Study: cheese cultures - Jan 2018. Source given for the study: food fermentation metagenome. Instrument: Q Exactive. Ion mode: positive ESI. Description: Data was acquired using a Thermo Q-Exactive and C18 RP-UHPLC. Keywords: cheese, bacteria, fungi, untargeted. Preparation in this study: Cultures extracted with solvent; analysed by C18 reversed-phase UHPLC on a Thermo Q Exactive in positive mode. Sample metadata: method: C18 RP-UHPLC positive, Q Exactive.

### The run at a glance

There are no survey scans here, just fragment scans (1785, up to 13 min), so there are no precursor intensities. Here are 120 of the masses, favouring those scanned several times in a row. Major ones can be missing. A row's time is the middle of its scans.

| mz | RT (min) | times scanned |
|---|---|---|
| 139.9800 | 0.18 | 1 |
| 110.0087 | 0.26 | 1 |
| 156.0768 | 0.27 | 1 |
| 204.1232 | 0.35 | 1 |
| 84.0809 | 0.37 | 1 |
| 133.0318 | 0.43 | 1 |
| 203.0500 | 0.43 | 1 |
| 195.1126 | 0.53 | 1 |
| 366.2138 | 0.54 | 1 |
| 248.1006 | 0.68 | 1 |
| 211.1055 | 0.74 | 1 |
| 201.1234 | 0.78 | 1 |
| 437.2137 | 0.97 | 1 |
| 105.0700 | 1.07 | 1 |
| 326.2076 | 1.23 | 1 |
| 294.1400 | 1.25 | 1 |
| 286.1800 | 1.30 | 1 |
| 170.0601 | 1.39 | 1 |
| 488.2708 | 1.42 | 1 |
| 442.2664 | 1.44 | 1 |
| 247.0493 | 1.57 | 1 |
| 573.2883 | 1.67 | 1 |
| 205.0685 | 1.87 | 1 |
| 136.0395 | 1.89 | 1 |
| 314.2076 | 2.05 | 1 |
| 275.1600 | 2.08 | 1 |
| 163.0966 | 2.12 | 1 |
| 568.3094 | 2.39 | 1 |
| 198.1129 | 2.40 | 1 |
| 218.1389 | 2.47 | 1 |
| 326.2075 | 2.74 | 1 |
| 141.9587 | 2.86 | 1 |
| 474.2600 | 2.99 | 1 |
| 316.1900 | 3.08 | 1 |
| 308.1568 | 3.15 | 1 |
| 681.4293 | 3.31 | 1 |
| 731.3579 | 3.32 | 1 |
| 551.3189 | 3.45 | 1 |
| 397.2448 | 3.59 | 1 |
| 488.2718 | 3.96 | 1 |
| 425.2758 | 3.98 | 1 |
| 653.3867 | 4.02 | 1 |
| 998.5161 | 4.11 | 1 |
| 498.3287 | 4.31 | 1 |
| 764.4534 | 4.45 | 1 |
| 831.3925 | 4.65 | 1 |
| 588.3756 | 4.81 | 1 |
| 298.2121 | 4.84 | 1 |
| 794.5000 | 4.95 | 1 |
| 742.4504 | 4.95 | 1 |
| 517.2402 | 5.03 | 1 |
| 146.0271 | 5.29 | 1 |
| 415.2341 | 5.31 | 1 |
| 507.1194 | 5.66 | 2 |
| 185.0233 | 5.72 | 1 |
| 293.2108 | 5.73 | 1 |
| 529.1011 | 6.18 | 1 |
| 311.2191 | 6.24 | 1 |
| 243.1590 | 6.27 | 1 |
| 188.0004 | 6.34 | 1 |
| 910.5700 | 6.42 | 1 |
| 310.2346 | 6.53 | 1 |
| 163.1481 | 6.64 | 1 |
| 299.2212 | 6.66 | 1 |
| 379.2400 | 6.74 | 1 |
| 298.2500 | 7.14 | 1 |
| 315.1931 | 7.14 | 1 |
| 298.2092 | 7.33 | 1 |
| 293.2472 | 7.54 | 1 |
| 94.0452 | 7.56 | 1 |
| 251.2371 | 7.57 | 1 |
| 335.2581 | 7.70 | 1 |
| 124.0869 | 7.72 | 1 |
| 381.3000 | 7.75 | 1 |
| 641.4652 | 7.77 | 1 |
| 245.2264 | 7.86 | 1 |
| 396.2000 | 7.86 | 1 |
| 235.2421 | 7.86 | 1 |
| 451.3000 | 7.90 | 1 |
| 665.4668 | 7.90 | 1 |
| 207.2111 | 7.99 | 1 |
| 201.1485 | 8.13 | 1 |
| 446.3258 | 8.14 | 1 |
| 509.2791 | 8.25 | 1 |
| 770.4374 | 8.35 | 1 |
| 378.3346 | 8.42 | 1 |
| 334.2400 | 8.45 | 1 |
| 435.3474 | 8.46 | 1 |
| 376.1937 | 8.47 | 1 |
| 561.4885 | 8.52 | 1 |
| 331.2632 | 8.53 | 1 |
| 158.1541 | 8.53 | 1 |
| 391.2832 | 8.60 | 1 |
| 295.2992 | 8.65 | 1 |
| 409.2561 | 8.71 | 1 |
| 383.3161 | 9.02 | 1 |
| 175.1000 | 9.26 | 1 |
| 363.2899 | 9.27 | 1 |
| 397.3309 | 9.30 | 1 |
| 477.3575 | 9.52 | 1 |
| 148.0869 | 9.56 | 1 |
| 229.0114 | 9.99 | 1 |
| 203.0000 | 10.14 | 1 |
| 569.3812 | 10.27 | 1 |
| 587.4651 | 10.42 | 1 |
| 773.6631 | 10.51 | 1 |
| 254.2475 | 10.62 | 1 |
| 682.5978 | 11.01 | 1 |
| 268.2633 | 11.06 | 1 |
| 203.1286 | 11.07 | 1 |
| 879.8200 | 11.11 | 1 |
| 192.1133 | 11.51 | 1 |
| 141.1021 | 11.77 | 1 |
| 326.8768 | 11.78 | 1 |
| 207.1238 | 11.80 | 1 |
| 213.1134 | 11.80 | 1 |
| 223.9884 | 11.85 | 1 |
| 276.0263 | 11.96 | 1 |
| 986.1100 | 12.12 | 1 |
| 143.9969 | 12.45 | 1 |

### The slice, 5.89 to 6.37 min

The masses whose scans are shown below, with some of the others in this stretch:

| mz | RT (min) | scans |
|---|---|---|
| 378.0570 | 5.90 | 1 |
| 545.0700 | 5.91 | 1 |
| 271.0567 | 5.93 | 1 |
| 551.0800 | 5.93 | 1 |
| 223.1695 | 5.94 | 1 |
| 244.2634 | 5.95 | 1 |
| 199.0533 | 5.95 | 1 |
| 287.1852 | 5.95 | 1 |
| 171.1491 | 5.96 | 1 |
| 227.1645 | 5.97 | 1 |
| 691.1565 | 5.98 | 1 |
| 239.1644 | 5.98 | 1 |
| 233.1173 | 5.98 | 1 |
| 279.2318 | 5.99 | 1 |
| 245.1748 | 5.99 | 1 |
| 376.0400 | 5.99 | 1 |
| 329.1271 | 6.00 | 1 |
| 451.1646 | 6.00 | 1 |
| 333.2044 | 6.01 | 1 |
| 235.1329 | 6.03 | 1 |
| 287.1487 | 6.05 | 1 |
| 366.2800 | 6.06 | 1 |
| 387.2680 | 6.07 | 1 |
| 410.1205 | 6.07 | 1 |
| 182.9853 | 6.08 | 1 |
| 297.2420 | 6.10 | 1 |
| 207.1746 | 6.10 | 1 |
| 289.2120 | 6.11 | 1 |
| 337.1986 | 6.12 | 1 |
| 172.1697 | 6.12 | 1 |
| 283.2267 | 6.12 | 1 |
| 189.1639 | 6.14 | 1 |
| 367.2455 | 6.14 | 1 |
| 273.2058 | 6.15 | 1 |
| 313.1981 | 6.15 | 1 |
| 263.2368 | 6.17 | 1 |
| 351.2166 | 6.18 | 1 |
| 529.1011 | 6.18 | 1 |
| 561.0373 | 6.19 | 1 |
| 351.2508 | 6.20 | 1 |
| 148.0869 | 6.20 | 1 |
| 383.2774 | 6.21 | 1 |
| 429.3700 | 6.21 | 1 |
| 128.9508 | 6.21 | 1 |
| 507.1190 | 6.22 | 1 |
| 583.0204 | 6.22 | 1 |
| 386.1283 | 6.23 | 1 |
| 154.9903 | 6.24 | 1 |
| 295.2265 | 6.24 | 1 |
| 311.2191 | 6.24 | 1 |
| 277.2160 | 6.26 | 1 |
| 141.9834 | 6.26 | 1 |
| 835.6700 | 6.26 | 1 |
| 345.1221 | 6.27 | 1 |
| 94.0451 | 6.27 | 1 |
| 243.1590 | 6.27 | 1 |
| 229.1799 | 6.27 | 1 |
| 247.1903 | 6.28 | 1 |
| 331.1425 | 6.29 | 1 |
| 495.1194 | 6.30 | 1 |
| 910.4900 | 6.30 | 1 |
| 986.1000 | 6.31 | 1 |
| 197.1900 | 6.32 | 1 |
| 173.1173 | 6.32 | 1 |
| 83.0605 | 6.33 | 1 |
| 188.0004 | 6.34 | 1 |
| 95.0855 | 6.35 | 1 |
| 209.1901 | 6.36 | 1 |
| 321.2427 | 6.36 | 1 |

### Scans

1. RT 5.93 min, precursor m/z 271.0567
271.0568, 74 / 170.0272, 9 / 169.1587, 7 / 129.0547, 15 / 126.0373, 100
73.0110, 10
Fragments with one fitting formula: 129.0547 C6H9O3+. Tentative formulas, best first: C11H15N2O2S2+ 0.41. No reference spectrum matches.

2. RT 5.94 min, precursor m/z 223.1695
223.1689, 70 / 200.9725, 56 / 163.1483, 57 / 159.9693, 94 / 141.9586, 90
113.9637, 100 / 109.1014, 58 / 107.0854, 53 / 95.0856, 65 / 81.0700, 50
Best ion formula, uncertain: C14H23O2+.
Fragment ions: m/z 81.0700 C6H9+; m/z 95.0856 C7H11+; m/z 107.0854 C8H11+; m/z 109.1014 C8H13+; m/z 163.1483 C12H19+; m/z 223.1689 C14H23O2+ precursor

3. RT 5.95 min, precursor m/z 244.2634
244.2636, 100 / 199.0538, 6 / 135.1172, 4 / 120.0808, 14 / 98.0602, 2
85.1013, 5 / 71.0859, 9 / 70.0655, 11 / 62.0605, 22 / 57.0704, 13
C15H34NO+; most likely C15H33NO as [M+H]+. No structure assigned.
Fragment ions: m/z 57.0704 C4H9+; m/z 62.0605 C2H8NO+; m/z 70.0655 C4H8N+; m/z 71.0859 C5H11+; m/z 85.1013 C6H13+; m/z 244.2636 C15H34NO+ precursor

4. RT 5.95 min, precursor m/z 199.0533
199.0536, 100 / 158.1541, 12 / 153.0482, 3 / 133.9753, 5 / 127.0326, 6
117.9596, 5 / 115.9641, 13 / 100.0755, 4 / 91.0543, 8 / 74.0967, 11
Losses from the precursor: CH2O2 to 153.0482. Fragments with one fitting formula: 91.0543 C7H7+. No formula scored well. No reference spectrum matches.

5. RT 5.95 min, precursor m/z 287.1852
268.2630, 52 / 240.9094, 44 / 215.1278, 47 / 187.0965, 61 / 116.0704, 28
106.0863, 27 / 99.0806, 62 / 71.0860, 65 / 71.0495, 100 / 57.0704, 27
Best ion formula, uncertain: C15H27O5+. The call may need more than this one scan.
Fragment ions: m/z 57.0704 C4H9+; m/z 71.0495 C4H7O+; m/z 71.0860 C5H11+; m/z 99.0806 C6H11O+; m/z 187.0965 C9H15O4+; m/z 215.1278 C11H19O4+

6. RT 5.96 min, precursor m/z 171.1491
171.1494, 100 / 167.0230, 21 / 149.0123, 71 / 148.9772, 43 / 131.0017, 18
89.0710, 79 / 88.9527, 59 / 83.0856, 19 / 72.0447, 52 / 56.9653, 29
C9H19N2O+; most likely C9H18N2O as [M+H]+. No structure assigned.

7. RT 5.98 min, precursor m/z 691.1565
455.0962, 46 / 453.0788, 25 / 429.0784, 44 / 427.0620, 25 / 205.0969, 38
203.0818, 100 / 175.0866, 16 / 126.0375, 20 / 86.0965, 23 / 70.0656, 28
Fragments with one fitting formula: 86.0965 C5H12N+, 70.0656 C4H8N+. No formula scored well. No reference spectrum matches.

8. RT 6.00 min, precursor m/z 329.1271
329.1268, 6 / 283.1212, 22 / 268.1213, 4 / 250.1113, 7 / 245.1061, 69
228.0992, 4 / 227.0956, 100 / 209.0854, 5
Losses from the precursor: CH2O2 to 283.1212. Tentative formulas, best first: C13H21N4O4S+ 0.08. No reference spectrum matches.

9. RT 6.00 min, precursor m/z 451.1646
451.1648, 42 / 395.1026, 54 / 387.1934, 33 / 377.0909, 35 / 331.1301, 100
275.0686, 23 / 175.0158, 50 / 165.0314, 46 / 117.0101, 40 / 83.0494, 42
Best ion formula, uncertain: C19H33O8P2+.
Fragment ions: m/z 83.0494 C5H7O+; m/z 165.0314 C5H10O4P+; m/z 175.0158 C6H8O4P+; m/z 377.0909 C15H23O7P2+; m/z 395.1026 C15H25O8P2+; m/z 451.1648 C19H33O8P2+ precursor

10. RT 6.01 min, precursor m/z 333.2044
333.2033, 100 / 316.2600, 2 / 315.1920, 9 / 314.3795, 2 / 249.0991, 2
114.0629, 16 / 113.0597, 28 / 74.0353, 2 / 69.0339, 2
C18H30NaO4+; most likely C18H30O4 as [M+Na]+. No structure assigned.
Fragment ions: m/z 69.0339 C4H5O+; m/z 113.0597 C6H9O2+; m/z 315.1920 C18H28NaO3+; m/z 333.2033 C18H30NaO4+ precursor

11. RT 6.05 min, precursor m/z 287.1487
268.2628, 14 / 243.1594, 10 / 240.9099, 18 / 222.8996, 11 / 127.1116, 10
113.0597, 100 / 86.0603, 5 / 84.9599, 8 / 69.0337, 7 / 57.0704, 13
Best ion formula, uncertain: C14H23O6+. This ion alone may not settle the call.
Fragment ions: m/z 57.0704 C4H9+; m/z 69.0337 C4H5O+; m/z 113.0597 C6H9O2+; m/z 127.1116 C8H15O+; m/z 243.1594 C13H23O4+

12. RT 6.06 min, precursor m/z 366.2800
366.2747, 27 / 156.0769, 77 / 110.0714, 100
Fragments with one fitting formula: 156.0769 C6H10N3O2+, 110.0714 C5H8N3+. No formula scored well. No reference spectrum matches.

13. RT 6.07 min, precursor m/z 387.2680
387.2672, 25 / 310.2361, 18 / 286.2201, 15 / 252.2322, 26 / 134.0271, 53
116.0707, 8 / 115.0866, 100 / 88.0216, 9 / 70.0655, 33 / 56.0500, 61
Tentative formulas, best first: C20H39N2O3S+ 0.56. If right, neutral C20H38N2O3S, [M+H]+. If C20H39N2O3S+: peaks explained: 286.2201 C16H32NOS+, 252.2322 C16H30NO+, 134.0271 C4H8NO2S+, 116.0707 C5H10NO2+, 115.0866 C5H11N2O+, 88.0216 C3H6NS+, 70.0655 C4H8N+, 56.0500 C3H6N+. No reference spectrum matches.

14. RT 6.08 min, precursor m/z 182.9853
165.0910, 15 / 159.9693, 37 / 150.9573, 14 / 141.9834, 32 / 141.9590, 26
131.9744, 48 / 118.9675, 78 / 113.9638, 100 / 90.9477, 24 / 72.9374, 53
Likely inorganic or metal-containing ion.

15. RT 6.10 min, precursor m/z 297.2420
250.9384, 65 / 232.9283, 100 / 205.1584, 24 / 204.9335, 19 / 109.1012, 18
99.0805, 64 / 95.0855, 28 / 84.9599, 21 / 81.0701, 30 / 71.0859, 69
Ion formula C18H33O3+; adduct and structure open.
Fragment ions: m/z 71.0859 C5H11+; m/z 81.0701 C6H9+; m/z 95.0855 C7H11+; m/z 99.0805 C6H11O+; m/z 109.1012 C8H13+

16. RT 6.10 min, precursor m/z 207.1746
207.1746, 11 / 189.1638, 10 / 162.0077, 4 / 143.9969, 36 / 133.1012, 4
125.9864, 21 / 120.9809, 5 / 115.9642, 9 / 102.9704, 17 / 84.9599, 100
Ion formula C14H23O+; adduct and structure open. Much of the strong signal is not assigned to this ion.

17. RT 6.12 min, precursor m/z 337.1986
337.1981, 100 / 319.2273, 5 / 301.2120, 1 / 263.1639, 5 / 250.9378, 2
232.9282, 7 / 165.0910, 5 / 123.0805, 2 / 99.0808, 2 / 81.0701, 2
Fragments with one fitting formula: 123.0805 C8H11O+, 99.0808 C6H11O+, 81.0701 C6H9+. No formula scored well. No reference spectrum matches.

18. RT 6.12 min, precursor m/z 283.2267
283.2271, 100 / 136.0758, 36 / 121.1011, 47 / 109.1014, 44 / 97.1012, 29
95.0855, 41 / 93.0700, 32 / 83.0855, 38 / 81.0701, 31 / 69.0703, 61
Tentative formulas, best first: C17H31O3+ 0.86. If C17H31O3+: fragments: 121.1011 C9H13+, 109.1014 C8H13+, 97.1012 C7H13+, 95.0855 C7H11+, 93.0700 C7H9+, 83.0855 C6H11+, 81.0701 C6H9+, 69.0703 C5H9+. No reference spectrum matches.

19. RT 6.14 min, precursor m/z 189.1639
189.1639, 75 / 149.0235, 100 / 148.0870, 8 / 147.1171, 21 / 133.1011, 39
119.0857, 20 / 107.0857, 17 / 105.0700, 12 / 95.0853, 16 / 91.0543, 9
Ion formula C14H21+; adduct and structure open.
Structure candidates for C14H22O [M+H-H2O]+, most likely first: 0.07 C=C(C)C1CCC2(C)CCC(O)C=C2C1; 0.03 CC1(O)CCC2C=CCC3C(C21)C3(C)C (in silico); 0.03 CC1=CC2(C=CC(C)O2)C(C(C)C)CC1; 0.87 something else
Fragment ions: m/z 91.0543 C7H7+; m/z 95.0853 C7H11+; m/z 105.0700 C8H9+; m/z 107.0857 C8H11+; m/z 119.0857 C9H11+; m/z 133.1011 C10H13+; m/z 147.1171 C11H15+; m/z 189.1639 C14H21+ precursor

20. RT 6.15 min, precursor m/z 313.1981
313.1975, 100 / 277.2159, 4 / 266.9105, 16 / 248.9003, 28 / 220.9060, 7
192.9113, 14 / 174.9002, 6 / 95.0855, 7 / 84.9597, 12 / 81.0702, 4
Fragments with one fitting formula: 95.0855 C7H11+, 81.0702 C6H9+. No formula scored well. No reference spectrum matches.

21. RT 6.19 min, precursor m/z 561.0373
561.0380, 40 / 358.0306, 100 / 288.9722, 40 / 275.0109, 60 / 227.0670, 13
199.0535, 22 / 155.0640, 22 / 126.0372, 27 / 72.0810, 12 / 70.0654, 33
Fragments with one fitting formula: 72.0810 C4H10N+, 70.0654 C4H8N+. No formula scored well. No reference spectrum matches.

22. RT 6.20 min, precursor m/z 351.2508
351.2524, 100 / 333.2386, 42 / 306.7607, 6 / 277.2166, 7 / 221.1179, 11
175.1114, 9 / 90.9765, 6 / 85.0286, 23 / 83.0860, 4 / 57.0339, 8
Best ion formula, uncertain: C19H36NaO4+.

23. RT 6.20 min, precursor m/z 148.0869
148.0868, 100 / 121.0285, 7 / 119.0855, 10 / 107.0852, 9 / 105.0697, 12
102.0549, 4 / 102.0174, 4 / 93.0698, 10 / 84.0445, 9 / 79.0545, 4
C8H10N3+; most likely C8H9N3 as [M+H]+. No structure assigned.

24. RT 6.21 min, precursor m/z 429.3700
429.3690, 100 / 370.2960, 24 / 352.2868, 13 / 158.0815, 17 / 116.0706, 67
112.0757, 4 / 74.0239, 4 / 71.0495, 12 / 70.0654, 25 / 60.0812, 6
Best ion formula, uncertain: C24H49N2O4+. Class: Carboxylic acids and derivatives.
Fragment ions: m/z 60.0812 C3H10N+; m/z 70.0654 C4H8N+; m/z 71.0495 C4H7O+; m/z 74.0239 C2H4NO2+; m/z 112.0757 C6H10NO+; m/z 116.0706 C5H10NO2+; m/z 158.0815 C7H12NO3+; m/z 370.2960 C21H40NO4+; m/z 429.3690 C24H49N2O4+ precursor

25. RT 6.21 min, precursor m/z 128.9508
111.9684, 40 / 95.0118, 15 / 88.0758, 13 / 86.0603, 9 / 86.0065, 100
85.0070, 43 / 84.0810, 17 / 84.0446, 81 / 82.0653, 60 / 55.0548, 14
No formula scored well. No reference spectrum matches.

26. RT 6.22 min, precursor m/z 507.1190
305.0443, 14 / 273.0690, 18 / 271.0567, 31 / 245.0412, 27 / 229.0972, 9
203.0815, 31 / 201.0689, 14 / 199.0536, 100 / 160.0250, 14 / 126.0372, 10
C22H27N4O4S3+; most likely C22H26N4O4S3 as [M+H]+. No structure assigned.
Fragment ions: m/z 126.0372 C6H8NS+; m/z 160.0250 C6H10NS2+; m/z 201.0689 C8H13N2O2S+; m/z 203.0815 C11H11N2O2+

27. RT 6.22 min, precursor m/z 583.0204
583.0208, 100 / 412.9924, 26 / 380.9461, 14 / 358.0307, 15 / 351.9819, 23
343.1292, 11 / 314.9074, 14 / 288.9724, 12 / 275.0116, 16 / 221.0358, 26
No formula scored well. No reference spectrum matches.

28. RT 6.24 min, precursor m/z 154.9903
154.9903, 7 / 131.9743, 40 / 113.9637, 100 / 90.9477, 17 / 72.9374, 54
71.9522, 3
Likely inorganic or metal-containing ion.

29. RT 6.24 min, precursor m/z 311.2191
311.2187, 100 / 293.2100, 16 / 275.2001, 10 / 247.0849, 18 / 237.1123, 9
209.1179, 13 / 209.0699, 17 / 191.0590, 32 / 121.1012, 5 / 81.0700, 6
Fragments with one fitting formula: 81.0700 C6H9+. No formula scored well. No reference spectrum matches.

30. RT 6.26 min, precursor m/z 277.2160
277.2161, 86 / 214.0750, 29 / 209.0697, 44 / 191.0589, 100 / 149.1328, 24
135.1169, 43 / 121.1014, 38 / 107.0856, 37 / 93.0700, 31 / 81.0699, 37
Ion formula C18H29O2+; adduct and structure open. Class: Fatty Acyls.
Fragment ions: m/z 81.0699 C6H9+; m/z 93.0700 C7H9+; m/z 107.0856 C8H11+; m/z 121.1014 C9H13+; m/z 135.1169 C10H15+; m/z 149.1328 C11H17+; m/z 277.2161 C18H29O2+ precursor

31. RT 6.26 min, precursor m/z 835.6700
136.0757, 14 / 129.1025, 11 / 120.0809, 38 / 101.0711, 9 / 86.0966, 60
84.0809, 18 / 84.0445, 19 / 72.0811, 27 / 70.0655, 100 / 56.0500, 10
Fragments with one fitting formula: 136.0757 C8H10NO+, 129.1025 C6H13N2O+, 120.0809 C8H10N+, 101.0711 C4H9N2O+, 86.0966 C5H12N+, 84.0809 C5H10N+, 84.0445 C4H6NO+, 72.0811 C4H10N+, 70.0655 C4H8N+, 56.0500 C3H6N+. No formula scored well. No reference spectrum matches.

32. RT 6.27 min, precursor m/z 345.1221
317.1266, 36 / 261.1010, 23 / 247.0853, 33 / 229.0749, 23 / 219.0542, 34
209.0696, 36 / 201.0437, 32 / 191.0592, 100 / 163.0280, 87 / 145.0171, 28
Likely metal adduct ion.

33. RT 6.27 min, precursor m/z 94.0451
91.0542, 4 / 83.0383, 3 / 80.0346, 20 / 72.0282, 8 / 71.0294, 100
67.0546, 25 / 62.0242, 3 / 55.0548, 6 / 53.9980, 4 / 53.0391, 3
No formula scored well. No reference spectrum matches.

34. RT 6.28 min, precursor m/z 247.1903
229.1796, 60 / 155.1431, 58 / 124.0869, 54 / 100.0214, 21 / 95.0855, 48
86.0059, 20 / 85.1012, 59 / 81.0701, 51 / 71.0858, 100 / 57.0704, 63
Likely the lipid MG 10:0 (C13H26O4, [M+H]+).
Fragment ions: m/z 57.0704 C4H9+; m/z 71.0858 C5H11+; m/z 81.0701 C6H9+; m/z 85.1012 C6H13+; m/z 95.0855 C7H11+; m/z 155.1431 C10H19O+; m/z 229.1796 C13H25O3+

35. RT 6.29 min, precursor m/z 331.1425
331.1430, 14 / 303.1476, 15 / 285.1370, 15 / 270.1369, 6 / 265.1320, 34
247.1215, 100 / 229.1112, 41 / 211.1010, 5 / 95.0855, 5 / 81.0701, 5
Losses from the precursor: CO to 303.1476, CH2O2 to 285.1370. Fragments with one fitting formula: 95.0855 C7H11+, 81.0701 C6H9+. No formula scored well. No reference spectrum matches.

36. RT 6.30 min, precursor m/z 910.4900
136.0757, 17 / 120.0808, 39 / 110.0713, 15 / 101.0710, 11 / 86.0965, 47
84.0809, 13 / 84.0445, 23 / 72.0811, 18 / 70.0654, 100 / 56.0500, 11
Fragments with one fitting formula: 136.0757 C8H10NO+, 120.0808 C8H10N+, 110.0713 C5H8N3+, 101.0710 C4H9N2O+, 86.0965 C5H12N+, 84.0809 C5H10N+, 84.0445 C4H6NO+, 72.0811 C4H10N+, 70.0654 C4H8N+, 56.0500 C3H6N+. No formula scored well. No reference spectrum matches.

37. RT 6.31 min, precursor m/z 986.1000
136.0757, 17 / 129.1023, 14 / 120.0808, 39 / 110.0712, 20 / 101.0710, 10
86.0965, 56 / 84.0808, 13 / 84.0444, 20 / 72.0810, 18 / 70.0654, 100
Fragments with one fitting formula: 136.0757 C8H10NO+, 129.1023 C6H13N2O+, 120.0808 C8H10N+, 110.0712 C5H8N3+, 101.0710 C4H9N2O+, 86.0965 C5H12N+, 84.0808 C5H10N+, 84.0444 C4H6NO+, 72.0810 C4H10N+, 70.0654 C4H8N+. No formula scored well. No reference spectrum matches.

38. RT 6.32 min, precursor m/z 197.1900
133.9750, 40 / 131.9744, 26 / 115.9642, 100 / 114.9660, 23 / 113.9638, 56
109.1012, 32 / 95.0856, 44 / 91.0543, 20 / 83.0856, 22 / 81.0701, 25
Best ion formula, uncertain: C13H25O+. The call may need more than this one scan. Much of the strong signal is not assigned to this ion.

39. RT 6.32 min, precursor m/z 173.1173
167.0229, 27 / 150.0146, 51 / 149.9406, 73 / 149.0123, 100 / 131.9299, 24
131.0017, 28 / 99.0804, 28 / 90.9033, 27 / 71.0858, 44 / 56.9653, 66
Best ion formula, uncertain: C9H17O3+. Much of the strong signal is not assigned to this ion.

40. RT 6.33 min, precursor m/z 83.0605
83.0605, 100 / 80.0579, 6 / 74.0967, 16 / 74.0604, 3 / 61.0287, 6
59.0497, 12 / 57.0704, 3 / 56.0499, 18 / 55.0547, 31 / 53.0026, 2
C4H7N2+; most likely C4H6N2 as [M+H]+. No structure assigned.

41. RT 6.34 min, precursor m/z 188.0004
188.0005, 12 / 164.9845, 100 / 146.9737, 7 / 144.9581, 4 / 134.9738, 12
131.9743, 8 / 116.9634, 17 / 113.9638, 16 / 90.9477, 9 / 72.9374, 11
Likely inorganic or metal-containing ion.

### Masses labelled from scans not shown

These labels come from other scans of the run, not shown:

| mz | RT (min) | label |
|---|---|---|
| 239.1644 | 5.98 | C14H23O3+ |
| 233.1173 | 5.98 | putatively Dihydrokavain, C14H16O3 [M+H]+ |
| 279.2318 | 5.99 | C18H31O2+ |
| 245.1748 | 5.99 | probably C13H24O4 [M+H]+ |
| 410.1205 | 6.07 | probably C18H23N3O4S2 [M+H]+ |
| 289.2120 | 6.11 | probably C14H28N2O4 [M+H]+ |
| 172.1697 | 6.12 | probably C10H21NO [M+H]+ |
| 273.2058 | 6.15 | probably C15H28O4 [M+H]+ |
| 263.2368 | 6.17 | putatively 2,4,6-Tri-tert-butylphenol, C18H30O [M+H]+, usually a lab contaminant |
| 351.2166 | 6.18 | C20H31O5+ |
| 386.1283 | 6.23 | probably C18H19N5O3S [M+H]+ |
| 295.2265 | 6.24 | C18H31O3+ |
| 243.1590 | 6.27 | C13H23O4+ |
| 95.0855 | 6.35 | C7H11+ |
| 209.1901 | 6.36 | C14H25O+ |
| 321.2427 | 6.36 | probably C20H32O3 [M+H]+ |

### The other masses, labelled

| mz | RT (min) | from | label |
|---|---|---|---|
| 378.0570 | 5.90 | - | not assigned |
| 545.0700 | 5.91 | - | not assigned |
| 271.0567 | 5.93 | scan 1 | not assigned |
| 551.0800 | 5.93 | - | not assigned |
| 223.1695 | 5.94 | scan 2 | tentatively C14H23O2+ |
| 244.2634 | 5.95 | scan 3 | probably C15H33NO [M+H]+ |
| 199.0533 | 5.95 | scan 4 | not assigned |
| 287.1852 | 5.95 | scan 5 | tentatively C15H27O5+ |
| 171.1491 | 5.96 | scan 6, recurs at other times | probably C9H18N2O [M+H]+ (perhaps background, or a peak's tail) |
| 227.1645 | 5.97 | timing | probably [M+H-H2O]+ of the molecule that gives 245.1748 (C13H24O4) |
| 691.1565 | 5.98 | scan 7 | not assigned |
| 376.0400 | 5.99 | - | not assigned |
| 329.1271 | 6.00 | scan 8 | not assigned |
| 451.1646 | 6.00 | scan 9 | tentatively C19H33O8P2+ |
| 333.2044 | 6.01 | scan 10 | probably C18H30O4 [M+Na]+ |
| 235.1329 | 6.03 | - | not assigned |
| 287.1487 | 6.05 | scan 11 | tentatively C14H23O6+ |
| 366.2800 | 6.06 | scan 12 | not assigned |
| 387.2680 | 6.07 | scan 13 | not assigned |
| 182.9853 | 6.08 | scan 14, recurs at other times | probably an inorganic or metal-containing ion (perhaps background, or a peak's tail) |
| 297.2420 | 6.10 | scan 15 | C18H33O3+ |
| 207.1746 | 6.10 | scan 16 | probably C14H23O+ (the spectrum may be mixed) |
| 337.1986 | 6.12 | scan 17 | not assigned |
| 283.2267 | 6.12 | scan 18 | not assigned |
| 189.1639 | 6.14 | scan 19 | C14H21+ |
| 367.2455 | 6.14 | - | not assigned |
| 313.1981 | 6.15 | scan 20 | not assigned |
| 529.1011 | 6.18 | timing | probably [M+Na]+ of the molecule that gives 507.1190 (C22H26N4O4S3) |
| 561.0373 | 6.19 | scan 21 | not assigned |
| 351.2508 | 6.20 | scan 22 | tentatively C19H36NaO4+ |
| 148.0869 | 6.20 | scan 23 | probably C8H9N3 [M+H]+ |
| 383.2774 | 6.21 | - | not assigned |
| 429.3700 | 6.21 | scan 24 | tentatively C24H49N2O4+ |
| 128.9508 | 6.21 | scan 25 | not assigned |
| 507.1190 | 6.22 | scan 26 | probably C22H26N4O4S3 [M+H]+ |
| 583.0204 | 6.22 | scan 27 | not assigned |
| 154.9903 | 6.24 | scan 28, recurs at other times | probably an inorganic or metal-containing ion (perhaps background, or a peak's tail) |
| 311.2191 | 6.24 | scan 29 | not assigned |
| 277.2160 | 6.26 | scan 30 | C18H29O2+ |
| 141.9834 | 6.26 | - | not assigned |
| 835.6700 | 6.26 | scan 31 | not assigned |
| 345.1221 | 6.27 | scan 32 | probably a metal adduct ion |
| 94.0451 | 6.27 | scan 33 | not assigned |
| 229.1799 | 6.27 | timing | probably [M+H-H2O]+ of the molecule that gives 247.1903 (likely MG 10:0) |
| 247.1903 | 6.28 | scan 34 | likely MG 10:0, C13H26O4 [M+H]+ |
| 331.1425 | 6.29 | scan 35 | not assigned |
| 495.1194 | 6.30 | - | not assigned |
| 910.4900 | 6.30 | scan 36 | not assigned |
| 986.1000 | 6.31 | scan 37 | not assigned |
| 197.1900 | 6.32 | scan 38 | tentatively C13H25O+ (the spectrum may be mixed) |
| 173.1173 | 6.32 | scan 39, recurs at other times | tentatively C9H17O3+ (the spectrum may be mixed) (perhaps background, or a peak's tail) |
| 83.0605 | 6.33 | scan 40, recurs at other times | probably C4H6N2 [M+H]+ (perhaps background, or a peak's tail) |
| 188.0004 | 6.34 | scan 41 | probably an inorganic or metal-containing ion |

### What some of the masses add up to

- At 5.99 min, 2 masses probably come from one molecule, C13H24O4: 245.1748 [M+H]+ and 227.1645 [M+H-H2O]+.
- At 6.22 min, 2 masses probably come from one molecule, C22H26N4O4S3: 507.1190 [M+H]+ and 529.1011 [M+Na]+.
- At 6.28 min, 2 masses probably come from one molecule, likely MG 10:0 (C13H26O4): 247.1903 [M+H]+ and 229.1799 [M+H-H2O]+.